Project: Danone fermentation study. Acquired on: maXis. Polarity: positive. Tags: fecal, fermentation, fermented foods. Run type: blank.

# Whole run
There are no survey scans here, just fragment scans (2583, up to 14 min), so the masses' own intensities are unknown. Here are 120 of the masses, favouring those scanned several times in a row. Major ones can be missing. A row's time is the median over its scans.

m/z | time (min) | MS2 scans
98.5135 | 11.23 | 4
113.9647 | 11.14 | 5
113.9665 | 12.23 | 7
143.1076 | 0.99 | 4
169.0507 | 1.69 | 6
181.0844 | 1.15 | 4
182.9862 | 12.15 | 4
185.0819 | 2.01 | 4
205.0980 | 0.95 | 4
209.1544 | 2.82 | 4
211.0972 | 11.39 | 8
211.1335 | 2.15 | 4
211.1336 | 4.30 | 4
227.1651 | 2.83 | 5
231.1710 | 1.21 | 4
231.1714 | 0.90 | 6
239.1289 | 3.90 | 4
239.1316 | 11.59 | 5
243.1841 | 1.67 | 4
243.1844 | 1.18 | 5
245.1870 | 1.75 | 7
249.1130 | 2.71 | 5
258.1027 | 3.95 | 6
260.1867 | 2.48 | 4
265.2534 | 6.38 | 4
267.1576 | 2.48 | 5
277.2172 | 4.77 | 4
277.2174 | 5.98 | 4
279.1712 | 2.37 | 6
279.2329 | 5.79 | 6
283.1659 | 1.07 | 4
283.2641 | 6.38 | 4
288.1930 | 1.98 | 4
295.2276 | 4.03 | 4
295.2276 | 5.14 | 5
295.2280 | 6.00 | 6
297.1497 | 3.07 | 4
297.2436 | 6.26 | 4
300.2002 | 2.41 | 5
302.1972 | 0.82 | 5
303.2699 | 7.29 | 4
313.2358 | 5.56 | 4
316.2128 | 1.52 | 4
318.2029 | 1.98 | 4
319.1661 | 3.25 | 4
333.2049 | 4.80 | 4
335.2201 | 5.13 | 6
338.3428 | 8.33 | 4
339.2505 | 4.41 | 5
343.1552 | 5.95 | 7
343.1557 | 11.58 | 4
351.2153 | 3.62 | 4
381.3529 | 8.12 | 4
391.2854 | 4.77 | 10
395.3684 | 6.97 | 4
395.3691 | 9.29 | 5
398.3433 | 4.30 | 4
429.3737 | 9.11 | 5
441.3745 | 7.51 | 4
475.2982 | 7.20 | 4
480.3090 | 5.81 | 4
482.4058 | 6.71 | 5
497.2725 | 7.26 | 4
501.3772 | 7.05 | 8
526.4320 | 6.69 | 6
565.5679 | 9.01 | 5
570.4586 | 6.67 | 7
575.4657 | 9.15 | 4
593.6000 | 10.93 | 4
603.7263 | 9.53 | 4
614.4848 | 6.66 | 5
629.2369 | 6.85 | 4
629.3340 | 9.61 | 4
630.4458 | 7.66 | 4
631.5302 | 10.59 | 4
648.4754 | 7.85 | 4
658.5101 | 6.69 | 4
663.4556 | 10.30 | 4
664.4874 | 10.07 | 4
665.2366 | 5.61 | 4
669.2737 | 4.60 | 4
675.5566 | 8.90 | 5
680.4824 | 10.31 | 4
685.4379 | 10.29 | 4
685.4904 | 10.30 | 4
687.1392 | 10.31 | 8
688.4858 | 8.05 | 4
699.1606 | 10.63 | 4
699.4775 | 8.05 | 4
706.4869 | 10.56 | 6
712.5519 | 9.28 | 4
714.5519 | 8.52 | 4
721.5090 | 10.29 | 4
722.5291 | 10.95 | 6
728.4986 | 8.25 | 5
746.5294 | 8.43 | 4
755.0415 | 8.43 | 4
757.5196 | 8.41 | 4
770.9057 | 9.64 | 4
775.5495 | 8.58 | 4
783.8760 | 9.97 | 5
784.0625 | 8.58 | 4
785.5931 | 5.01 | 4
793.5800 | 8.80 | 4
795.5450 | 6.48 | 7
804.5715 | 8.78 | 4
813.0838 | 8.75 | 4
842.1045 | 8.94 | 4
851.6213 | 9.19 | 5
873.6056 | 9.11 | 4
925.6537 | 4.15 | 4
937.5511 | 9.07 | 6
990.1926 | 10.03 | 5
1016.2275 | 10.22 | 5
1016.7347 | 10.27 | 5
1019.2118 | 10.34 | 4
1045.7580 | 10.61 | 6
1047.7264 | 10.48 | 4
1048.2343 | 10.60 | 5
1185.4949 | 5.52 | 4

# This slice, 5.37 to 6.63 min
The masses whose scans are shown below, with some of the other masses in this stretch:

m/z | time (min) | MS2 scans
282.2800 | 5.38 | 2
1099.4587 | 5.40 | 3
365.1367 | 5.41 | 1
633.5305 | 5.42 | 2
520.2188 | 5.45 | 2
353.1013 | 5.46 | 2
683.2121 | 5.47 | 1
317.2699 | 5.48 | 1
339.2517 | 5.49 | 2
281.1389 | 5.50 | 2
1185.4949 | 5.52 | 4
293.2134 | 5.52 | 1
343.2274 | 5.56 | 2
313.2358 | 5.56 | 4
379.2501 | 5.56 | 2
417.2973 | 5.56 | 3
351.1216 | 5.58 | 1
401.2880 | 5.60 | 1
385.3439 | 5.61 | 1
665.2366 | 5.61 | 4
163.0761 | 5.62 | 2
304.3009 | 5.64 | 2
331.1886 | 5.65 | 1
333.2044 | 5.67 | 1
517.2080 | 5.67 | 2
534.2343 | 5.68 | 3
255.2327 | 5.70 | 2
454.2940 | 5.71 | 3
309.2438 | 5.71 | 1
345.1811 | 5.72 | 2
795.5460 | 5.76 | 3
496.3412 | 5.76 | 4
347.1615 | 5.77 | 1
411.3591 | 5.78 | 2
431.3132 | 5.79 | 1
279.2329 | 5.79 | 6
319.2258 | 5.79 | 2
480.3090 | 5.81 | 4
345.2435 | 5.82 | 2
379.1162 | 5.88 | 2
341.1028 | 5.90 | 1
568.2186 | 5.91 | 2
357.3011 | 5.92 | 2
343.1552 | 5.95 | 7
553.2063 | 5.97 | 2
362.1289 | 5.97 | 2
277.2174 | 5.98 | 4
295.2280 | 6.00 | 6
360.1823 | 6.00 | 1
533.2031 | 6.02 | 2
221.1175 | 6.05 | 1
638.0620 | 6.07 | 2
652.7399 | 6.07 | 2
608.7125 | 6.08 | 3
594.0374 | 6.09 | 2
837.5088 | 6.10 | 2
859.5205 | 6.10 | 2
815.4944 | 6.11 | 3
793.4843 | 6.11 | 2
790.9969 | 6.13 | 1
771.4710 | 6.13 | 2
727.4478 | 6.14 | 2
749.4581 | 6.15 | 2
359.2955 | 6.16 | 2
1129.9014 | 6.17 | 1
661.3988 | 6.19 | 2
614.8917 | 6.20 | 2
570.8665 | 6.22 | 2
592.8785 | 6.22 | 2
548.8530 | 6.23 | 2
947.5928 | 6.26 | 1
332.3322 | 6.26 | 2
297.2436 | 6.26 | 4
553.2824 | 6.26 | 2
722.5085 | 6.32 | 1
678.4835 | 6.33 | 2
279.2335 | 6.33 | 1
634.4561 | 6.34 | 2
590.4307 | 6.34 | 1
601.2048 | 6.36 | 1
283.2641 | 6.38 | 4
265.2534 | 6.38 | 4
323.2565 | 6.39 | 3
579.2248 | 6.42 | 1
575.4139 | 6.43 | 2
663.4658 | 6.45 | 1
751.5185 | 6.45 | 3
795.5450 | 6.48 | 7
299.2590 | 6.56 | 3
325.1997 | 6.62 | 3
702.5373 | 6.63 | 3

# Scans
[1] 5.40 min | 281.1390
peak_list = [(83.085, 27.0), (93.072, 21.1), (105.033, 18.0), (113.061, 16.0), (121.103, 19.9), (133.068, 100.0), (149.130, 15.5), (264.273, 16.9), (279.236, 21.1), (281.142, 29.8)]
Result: Ion formula probably C15H21O5+. Much of the strong signal is not assigned to this ion.

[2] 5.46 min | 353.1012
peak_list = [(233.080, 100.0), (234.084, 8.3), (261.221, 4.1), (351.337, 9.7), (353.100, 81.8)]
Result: C18H18NaO6+; most likely C18H18O6 as [M+Na]+. No structure assigned. This scan alone may not settle the call. Estimated probability 0.84.
Peaks: 353.100 C18H18NaO6+ precursor; 233.080 C11H14NaO4+ (loss of C7H4O2)
Ranked candidates for C18H18O6 [M+Na]+: O=C(OCCOCCOC(=O)c1ccccc1O)c1ccccc1 (in silico) (0.18); none of these (0.82)

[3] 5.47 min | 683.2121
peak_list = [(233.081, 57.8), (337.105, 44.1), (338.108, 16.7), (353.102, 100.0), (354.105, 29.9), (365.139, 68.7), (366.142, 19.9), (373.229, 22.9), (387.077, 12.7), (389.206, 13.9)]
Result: Elutes with scan 2, and together they fit one molecule, C18H18O6, as [M+Na]+ there and [2M+Na]+ here. So this ion is probably C36H36NaO12+.

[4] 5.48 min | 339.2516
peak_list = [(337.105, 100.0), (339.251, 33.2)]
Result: Ion formula probably C18H36NaO4+. Much of the strong signal is not assigned to this ion.

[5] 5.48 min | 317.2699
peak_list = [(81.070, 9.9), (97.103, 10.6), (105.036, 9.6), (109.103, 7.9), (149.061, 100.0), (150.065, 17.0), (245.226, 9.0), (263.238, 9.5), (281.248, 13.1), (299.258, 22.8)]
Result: Ion formula C18H37O4+; adduct and structure open.

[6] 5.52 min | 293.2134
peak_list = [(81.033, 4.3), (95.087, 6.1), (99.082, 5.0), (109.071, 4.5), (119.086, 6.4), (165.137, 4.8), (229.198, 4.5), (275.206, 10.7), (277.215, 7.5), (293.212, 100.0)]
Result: Ion formula C18H29O3+; adduct and structure open. This scan alone may not settle the call.

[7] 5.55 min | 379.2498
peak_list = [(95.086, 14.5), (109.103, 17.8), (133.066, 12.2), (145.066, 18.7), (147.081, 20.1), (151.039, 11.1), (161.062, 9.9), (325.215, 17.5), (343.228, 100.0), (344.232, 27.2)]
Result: C22H35O5+; most likely C22H34O5 as [M+H]+. No structure assigned. Estimated probability 0.81.
Peaks: 343.228 C22H31O3+ (loss of 2 H2O); 151.039 C8H7O3+; 147.081 C10H11O+; 145.066 C10H9O+; 133.066 C9H9O+; 95.086 C7H11+

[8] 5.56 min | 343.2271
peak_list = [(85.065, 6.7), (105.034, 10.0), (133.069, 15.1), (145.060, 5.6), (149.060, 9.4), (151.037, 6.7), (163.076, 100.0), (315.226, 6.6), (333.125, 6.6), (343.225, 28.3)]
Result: Comes out with scan 7, and together they fit one molecule, C22H34O5, as [M+H]+ there and [M+H-2H2O]+ here. The ion is then C22H31O3+.
Peaks: 343.225 C22H31O3+ precursor; 163.076 C10H11O2+ (loss of C12H20O); 149.060 C9H9O2+ (loss of C13H22O); 105.034 C7H5O+; 85.065 C5H9O+
Ranked candidates for C22H30O3 [M+H]+: siccanin, Cc1cc(O)c2c(c1)OC1(C)CCC3C(C)(C)CCCC34COC2C14 (0.10); none of these (0.90)

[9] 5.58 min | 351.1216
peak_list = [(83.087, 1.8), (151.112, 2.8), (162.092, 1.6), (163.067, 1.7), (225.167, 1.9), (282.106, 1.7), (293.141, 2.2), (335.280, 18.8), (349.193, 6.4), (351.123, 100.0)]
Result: Ion formula C19H20NaO5+; adduct and structure open. Another ion of the same compound would help confirm this.

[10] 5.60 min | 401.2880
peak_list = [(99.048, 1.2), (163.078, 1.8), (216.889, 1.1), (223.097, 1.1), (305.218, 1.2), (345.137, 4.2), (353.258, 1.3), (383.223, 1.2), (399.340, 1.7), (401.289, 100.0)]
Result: Ion formula probably C20H42NaO6+. Another ion of the same compound would help confirm this.

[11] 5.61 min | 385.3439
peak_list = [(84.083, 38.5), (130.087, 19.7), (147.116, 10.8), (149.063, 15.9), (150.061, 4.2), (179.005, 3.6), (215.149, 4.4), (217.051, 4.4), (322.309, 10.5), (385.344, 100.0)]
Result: Ion formula C22H45N2O3+; adduct and structure open.

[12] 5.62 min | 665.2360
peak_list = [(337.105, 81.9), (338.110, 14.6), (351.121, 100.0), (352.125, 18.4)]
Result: Tentative formulas, best first: C37H38NaO10+, score 0.15. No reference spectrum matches.

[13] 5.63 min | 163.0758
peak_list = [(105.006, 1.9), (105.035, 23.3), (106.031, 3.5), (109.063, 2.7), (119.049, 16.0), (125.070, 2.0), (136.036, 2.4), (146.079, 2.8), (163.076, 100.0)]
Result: Ion formula C10H11O2+; adduct and structure open. This scan alone may not settle the call.

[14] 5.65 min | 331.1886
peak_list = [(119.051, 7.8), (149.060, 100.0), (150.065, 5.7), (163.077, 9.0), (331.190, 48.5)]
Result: Ion formula probably C20H27O4+. This scan alone may not settle the call. Estimated probability 0.85.
Peaks: 331.190 C20H27O4+ precursor; 163.077 C10H11O2+ (loss of C10H16O2); 149.060 C9H9O2+ (loss of C11H18O2); 119.051 C8H7O+

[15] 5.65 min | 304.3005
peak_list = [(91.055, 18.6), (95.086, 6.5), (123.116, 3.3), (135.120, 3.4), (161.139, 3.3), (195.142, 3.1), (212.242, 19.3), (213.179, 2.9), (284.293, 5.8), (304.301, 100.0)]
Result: Ion formula C21H38N+; adduct and structure open.

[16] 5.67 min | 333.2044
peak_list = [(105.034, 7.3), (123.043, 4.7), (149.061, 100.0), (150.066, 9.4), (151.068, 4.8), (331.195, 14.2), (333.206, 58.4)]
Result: Ion formula probably C20H29O4+. This scan alone may not settle the call. Estimated probability 0.72.
Peaks: 333.206 C20H29O4+ precursor; 149.061 C9H9O2+ (loss of C11H20O2); 105.034 C7H5O+

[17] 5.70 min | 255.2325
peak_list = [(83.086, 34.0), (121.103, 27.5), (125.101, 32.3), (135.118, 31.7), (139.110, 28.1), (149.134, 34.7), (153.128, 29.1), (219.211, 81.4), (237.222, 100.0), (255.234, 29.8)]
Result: Ion formula C16H31O2+; adduct and structure open. Estimated probability 1.00.
Peaks: 255.234 C16H31O2+ precursor; 237.222 C16H29O+ (loss of H2O); 219.211 C16H27+ (loss of 2 H2O); 153.128 C10H17O+ (loss of C6H14O); 135.118 C10H15+; 121.103 C9H13+; 83.086 C6H11+ (loss of C10H20O2)

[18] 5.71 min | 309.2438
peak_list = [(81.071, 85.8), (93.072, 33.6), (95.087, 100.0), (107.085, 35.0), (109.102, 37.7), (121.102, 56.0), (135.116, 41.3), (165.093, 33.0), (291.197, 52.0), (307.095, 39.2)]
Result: Ion formula C19H33O3+; adduct and structure open. Estimated probability 1.00.
Peaks: 165.093 C10H13O2+ (loss of C9H20O); 121.102 C9H13+ (loss of C10H20O3); 109.102 C8H13+; 95.087 C7H11+; 81.071 C6H9+

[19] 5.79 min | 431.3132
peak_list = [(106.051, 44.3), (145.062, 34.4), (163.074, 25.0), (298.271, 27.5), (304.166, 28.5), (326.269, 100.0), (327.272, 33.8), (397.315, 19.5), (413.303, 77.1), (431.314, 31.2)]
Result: C22H43N2O6+; most likely C22H42N2O6 as [M+H]+. No structure assigned. Estimated probability 0.92. Class: Carboxylic acids and derivatives.
Peaks: 431.314 C22H43N2O6+ precursor; 413.303 C22H41N2O5+ (loss of H2O); 326.269 C19H36NO3+ (loss of C3H7NO3); 145.062 C5H9N2O3+; 106.051 C3H8NO3+
Ranked candidates for C22H42N2O6 [M+H]+: N-3-hydroxy-13-methyl-hexadecanoyl glycyl-serine, CC(C)CCCCCCCCCCCC(O)CC(=O)NCC(=O)NC(CO)C(=O)O (0.46); CCCCCCCCCCCCCCC(O)CC(=O)NCC(=O)NC(CO)C(=O)O (in silico) (0.04); none of these (0.50)

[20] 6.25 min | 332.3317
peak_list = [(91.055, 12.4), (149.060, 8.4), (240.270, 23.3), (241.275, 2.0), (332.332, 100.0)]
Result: Ion formula C23H42N+; adduct and structure open. Estimated probability 1.00. Class: Benzene and substituted derivatives.
Peaks: 332.332 C23H42N+ precursor; 240.270 C16H34N+ (loss of C7H8); 91.055 C7H7+

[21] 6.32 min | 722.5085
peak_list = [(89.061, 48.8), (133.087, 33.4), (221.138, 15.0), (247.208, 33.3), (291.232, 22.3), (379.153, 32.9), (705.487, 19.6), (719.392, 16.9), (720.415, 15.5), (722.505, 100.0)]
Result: [M+NH4]+ of C37H68O12, probably CCCCCCCCCc1ccc(OCCOCCOCCOCCOCCOCCOCCOCCOCCOCCOCCO)cc1. Estimated probability 0.71. Class: Phenol ethers.
Peaks: 722.505 C37H72NO12+ precursor; 705.487 C37H69O12+ (loss of NH3); 291.232 C19H31O2+; 247.208 C17H27O+; 221.138 C10H21O5+; 133.087 C6H13O3+; 89.061 C4H9O2+
Ranked candidates for C37H68O12 [M+NH4]+: CCCCCCCCCc1ccc(OCCOCCOCCOCCOCCOCCOCCOCCOCCOCCOCCO)cc1 (0.71); CCCCCCC(C)(C)c1ccc(OCCOCCOCCOCCOCCOCCOCCOCCOCCOCCOCCO)cc1 (0.04); none of these (0.25)

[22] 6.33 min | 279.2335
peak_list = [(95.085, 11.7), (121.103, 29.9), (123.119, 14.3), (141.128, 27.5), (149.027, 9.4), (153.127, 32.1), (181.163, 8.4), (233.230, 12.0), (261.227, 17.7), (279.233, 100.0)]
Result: Ion formula C18H31O2+; adduct and structure open. This scan alone may not settle the call.

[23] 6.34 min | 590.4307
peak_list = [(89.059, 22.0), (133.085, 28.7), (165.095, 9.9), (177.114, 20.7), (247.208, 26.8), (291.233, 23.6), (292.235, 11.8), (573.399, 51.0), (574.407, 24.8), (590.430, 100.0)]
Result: C31H60NO9+; most likely C31H56O9 as [M+NH4]+. No structure assigned. Estimated probability 0.74.
Peaks: 590.430 C31H60NO9+ precursor; 573.399 C31H57O9+ (loss of NH3); 291.233 C19H31O2+; 247.208 C17H27O+
Ranked candidates for C31H56O9 [M+NH4]+: CCCCCCCCCc1ccc(OCCOCCOCCOCCOCCOCCOCCOCCO)cc1 (0.20); CCCCCCC(C)(C)c1ccc(OCCOCCOCCOCCOCCOCCOCCOCCO)cc1 (0.10); none of these (0.70)

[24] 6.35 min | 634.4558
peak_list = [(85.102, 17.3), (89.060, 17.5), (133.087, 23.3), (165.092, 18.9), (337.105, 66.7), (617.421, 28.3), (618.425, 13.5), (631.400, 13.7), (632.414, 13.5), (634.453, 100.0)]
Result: Ion formula probably C33H64NO10+.

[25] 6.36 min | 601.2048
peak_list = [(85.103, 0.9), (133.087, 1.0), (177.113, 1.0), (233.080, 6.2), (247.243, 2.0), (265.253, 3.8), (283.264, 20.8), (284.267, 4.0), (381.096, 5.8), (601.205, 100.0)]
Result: Ion formula probably C32H34NaO10+. This scan alone may not settle the call.

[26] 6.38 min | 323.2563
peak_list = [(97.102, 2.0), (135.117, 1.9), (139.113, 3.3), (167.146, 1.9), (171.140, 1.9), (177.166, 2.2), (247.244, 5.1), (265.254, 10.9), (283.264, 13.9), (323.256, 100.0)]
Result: Ion formula probably C18H36NaO3+. Estimated probability 0.85.
Peaks: 283.264 C18H35O2+ (loss of HNaO); 265.254 C18H33O+; 247.244 C18H31+; 177.166 C13H21+; 139.113 C9H15O+; 135.117 C10H15+; 97.102 C7H13+

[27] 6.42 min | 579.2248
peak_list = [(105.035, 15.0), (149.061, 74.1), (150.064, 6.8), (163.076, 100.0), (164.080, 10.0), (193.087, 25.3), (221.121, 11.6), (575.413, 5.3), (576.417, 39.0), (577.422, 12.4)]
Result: Ion formula probably C32H35O10+. Estimated probability 0.74. Class: Benzene and substituted derivatives. This scan alone may not settle the call.
Peaks: 193.087 C11H13O3+; 163.076 C10H11O2+; 149.061 C9H9O2+; 105.035 C7H5O+

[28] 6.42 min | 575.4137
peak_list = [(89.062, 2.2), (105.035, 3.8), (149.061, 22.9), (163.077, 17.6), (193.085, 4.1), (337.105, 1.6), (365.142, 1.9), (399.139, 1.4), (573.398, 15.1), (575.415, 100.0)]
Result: C29H60NaO9+; most likely C29H60O9 as [M+Na]+. No structure assigned. Estimated probability 0.80. Class: Organooxygen compounds. Another ion of the same compound would help confirm this.
Peaks: 575.415 C29H60NaO9+ precursor; 163.077 C10H11O2+; 149.061 C9H9O2+

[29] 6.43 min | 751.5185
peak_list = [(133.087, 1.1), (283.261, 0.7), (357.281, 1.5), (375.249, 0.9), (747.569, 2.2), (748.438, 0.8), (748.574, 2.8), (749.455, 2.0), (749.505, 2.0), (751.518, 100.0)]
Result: Ion formula probably C37H76NaO13+. Another ion of the same compound would help confirm this.

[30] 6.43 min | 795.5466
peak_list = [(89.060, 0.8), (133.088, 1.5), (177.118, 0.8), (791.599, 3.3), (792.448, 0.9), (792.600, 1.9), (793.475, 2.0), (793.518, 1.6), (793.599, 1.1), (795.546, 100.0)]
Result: Ion formula probably C39H80NaO14+. Another ion of the same compound would help confirm this.

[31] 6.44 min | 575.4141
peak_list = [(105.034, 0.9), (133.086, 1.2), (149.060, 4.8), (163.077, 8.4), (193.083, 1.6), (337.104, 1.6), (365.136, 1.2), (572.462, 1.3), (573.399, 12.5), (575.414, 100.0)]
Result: Ion formula C29H60NaO9+; adduct and structure open. Another ion of the same compound would help confirm this.

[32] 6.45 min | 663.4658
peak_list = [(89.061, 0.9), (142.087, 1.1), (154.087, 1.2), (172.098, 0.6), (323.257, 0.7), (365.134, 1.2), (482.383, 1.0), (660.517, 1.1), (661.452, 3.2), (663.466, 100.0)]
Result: Ion formula probably C33H68NaO11+. Another ion of the same compound would help confirm this.

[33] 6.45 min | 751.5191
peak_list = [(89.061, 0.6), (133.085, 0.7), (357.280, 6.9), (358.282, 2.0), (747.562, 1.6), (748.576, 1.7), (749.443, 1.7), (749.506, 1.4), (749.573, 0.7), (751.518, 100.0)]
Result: Ion formula probably C37H76NaO13+. Another ion of the same compound would help confirm this.

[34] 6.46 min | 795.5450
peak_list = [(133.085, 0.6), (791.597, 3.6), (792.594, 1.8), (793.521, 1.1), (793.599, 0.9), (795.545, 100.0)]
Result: Ion formula C39H80NaO14+; adduct and structure open. Another ion of the same compound would help confirm this.

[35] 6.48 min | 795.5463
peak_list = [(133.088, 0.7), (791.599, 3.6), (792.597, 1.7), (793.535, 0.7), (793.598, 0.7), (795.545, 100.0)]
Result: Ion formula probably C39H80NaO14+. Another ion of the same compound would help confirm this.

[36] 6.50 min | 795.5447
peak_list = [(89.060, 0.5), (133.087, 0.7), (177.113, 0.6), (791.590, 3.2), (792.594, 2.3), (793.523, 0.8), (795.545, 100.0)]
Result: Ion formula probably C39H80NaO14+. Another ion of the same compound would help confirm this.

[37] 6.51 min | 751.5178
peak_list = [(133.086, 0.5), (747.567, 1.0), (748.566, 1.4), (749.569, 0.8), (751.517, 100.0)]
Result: Ion formula C37H76NaO13+; adduct and structure open. Another ion of the same compound would help confirm this.

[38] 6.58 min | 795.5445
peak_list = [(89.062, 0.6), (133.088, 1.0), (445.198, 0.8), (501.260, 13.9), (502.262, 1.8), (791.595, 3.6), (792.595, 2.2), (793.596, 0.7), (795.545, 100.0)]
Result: Ion formula probably C39H80NaO14+. Another ion of the same compound would help confirm this. Estimated probability 0.69.
Peaks: 795.545 C39H80NaO14+ precursor; 501.260 C21H41O13+; 133.088 C6H13O3+

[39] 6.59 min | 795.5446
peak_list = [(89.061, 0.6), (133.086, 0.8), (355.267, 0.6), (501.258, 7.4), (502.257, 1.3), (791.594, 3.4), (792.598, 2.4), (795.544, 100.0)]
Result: Ion formula probably C39H80NaO14+. Another ion of the same compound would help confirm this. Estimated probability 0.67.
Peaks: 795.544 C39H80NaO14+ precursor; 501.258 C21H41O13+; 355.267 C24H35O2+; 133.086 C6H13O3+; 89.061 C4H9O2+

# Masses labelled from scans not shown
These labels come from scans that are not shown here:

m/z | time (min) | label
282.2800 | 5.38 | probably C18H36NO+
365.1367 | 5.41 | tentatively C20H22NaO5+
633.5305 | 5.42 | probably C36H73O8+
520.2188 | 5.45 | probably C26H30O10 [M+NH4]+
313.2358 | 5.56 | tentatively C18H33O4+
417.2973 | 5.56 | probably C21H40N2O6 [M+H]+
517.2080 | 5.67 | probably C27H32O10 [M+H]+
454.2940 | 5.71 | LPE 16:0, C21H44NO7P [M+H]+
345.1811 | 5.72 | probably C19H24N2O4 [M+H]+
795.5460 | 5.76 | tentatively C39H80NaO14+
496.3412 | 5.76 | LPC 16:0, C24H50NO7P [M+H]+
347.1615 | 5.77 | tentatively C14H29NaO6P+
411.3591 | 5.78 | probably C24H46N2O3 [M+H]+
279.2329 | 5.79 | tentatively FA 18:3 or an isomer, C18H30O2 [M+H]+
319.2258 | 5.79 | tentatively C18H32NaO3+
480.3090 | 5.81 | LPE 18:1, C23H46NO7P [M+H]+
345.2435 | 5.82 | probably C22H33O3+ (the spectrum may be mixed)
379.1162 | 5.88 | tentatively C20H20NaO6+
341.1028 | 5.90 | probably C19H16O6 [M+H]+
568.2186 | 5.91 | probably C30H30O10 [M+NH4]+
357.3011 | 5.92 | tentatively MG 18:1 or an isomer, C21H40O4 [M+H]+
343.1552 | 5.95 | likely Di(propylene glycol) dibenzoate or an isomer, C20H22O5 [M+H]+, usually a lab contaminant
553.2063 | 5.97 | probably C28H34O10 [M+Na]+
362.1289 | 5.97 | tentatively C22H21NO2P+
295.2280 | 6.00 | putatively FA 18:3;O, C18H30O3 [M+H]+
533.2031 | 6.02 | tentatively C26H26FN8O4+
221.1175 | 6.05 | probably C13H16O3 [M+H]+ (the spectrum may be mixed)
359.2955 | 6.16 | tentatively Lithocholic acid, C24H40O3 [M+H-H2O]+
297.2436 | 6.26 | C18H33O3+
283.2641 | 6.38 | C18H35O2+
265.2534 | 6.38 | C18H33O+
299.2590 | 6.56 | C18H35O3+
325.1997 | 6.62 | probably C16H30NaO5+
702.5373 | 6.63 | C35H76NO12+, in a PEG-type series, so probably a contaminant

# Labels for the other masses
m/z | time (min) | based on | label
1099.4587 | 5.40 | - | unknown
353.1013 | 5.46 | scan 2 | probably C18H18O6 [M+Na]+
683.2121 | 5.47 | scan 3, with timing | probably [2M+Na]+ of the molecule that gives 353.1013 (C18H18O6)
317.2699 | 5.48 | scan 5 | probably C18H37O4+
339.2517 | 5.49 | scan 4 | tentatively C18H36NaO4+ (the spectrum may be mixed)
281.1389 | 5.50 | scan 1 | tentatively C15H21O5+ (the spectrum may be mixed)
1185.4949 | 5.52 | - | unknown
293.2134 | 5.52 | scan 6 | probably C18H29O3+
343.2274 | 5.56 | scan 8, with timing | probably [M+H-2H2O]+ of the molecule that gives 379.2501 (C22H34O5)
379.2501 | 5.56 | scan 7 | probably C22H34O5 [M+H]+
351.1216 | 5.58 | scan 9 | probably C19H20NaO5+
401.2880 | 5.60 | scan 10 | tentatively C20H42NaO6+
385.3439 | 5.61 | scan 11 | probably C22H45N2O3+
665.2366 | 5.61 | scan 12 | unknown
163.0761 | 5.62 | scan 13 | probably C10H11O2+
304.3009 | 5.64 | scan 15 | probably C21H38N+
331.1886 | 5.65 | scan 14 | tentatively C20H27O4+
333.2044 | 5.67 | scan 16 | tentatively C20H29O4+
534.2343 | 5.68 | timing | probably [M+NH4]+ of the molecule that gives 517.2080 (C27H32O10)
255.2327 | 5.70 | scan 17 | C16H31O2+
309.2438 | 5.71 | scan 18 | C19H33O3+
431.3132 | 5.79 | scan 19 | probably C22H42N2O6 [M+H]+
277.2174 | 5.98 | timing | probably [M+H-H2O]+ of the molecule that gives 295.2280 (putatively FA 18:3;O)
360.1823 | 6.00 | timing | probably [M+NH4]+ of the molecule that gives 343.1552 (likely Di(propylene glycol) dibenzoate or an isomer), usually a lab contaminant
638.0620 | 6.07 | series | probably an ethoxylated polymer, one of a series with steps of C2H4O
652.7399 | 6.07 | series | probably an ethoxylated polymer, one of a series with steps of C2H4O
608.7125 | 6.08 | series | probably an ethoxylated polymer, one of a series with steps of C2H4O
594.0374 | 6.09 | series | probably an ethoxylated polymer, one of a series with steps of C2H4O
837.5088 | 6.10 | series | probably an ethoxylated polymer, one of a series with steps of C2H4O
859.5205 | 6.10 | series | probably an ethoxylated polymer, one of a series with steps of C2H4O
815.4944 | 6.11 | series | probably an ethoxylated polymer, one of a series with steps of C2H4O
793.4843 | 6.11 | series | probably an ethoxylated polymer, one of a series with steps of C2H4O
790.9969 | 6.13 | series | probably an ethoxylated polymer, one of a series with steps of C2H4O
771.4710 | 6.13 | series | probably an ethoxylated polymer, one of a series with steps of C2H4O
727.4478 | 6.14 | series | probably an ethoxylated polymer, one of a series with steps of C2H4O
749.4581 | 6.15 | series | probably an ethoxylated polymer, one of a series with steps of C2H4O
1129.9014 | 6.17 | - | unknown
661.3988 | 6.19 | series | probably an ethoxylated polymer, one of a series with steps of C2H4O
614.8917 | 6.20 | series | probably an ethoxylated polymer, one of a series with steps of C2H4O
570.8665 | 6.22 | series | probably an ethoxylated polymer, one of a series with steps of C2H4O
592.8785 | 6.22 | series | probably an ethoxylated polymer, one of a series with steps of C2H4O
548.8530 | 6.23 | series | probably an ethoxylated polymer, one of a series with steps of C2H4O
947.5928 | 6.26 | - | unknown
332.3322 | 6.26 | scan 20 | C23H42N+
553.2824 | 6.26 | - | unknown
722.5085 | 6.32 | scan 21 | likely CCCCCCCCCc1ccc(OCCOCCOCCOCCOCCOCCOCCOCCOCCOCCOCCO)cc1, C37H68O12 [M+NH4]+, usually a lab contaminant
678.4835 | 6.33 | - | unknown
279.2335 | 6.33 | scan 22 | probably C18H31O2+
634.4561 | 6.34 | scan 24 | tentatively C33H64NO10+
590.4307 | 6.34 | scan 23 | probably C31H56O9 [M+NH4]+
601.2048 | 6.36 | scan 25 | tentatively C32H34NaO10+
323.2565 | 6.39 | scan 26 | tentatively C18H36NaO3+
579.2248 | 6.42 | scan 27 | tentatively C32H35O10+
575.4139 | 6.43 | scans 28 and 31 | probably C29H60O9 [M+Na]+
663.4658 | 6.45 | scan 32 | tentatively C33H68NaO11+
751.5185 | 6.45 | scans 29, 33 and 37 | tentatively C37H76NaO13+
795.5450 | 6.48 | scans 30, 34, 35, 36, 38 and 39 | tentatively C39H80NaO14+

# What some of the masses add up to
- At 5.46 min, 2 masses probably come from one molecule, C18H18O6: 353.1013 [M+Na]+ and 683.2121 [2M+Na]+.
- At 5.56 min, 2 masses probably come from one molecule, C22H34O5: 379.2501 [M+H]+ and 343.2274 [M+H-2H2O]+.
- At 5.67 min, 2 masses probably come from one molecule, C27H32O10: 517.2080 [M+H]+ and 534.2343 [M+NH4]+.
- At 5.95 min, 2 masses probably come from one molecule, likely Di(propylene glycol) dibenzoate or an isomer (C20H22O5), usually a lab contaminant: 343.1552 [M+H]+ and 360.1823 [M+NH4]+.
- At 6.00 min, 2 masses probably come from one molecule, putatively FA 18:3;O (C18H30O3): 295.2280 [M+H]+ and 277.2174 [M+H-H2O]+.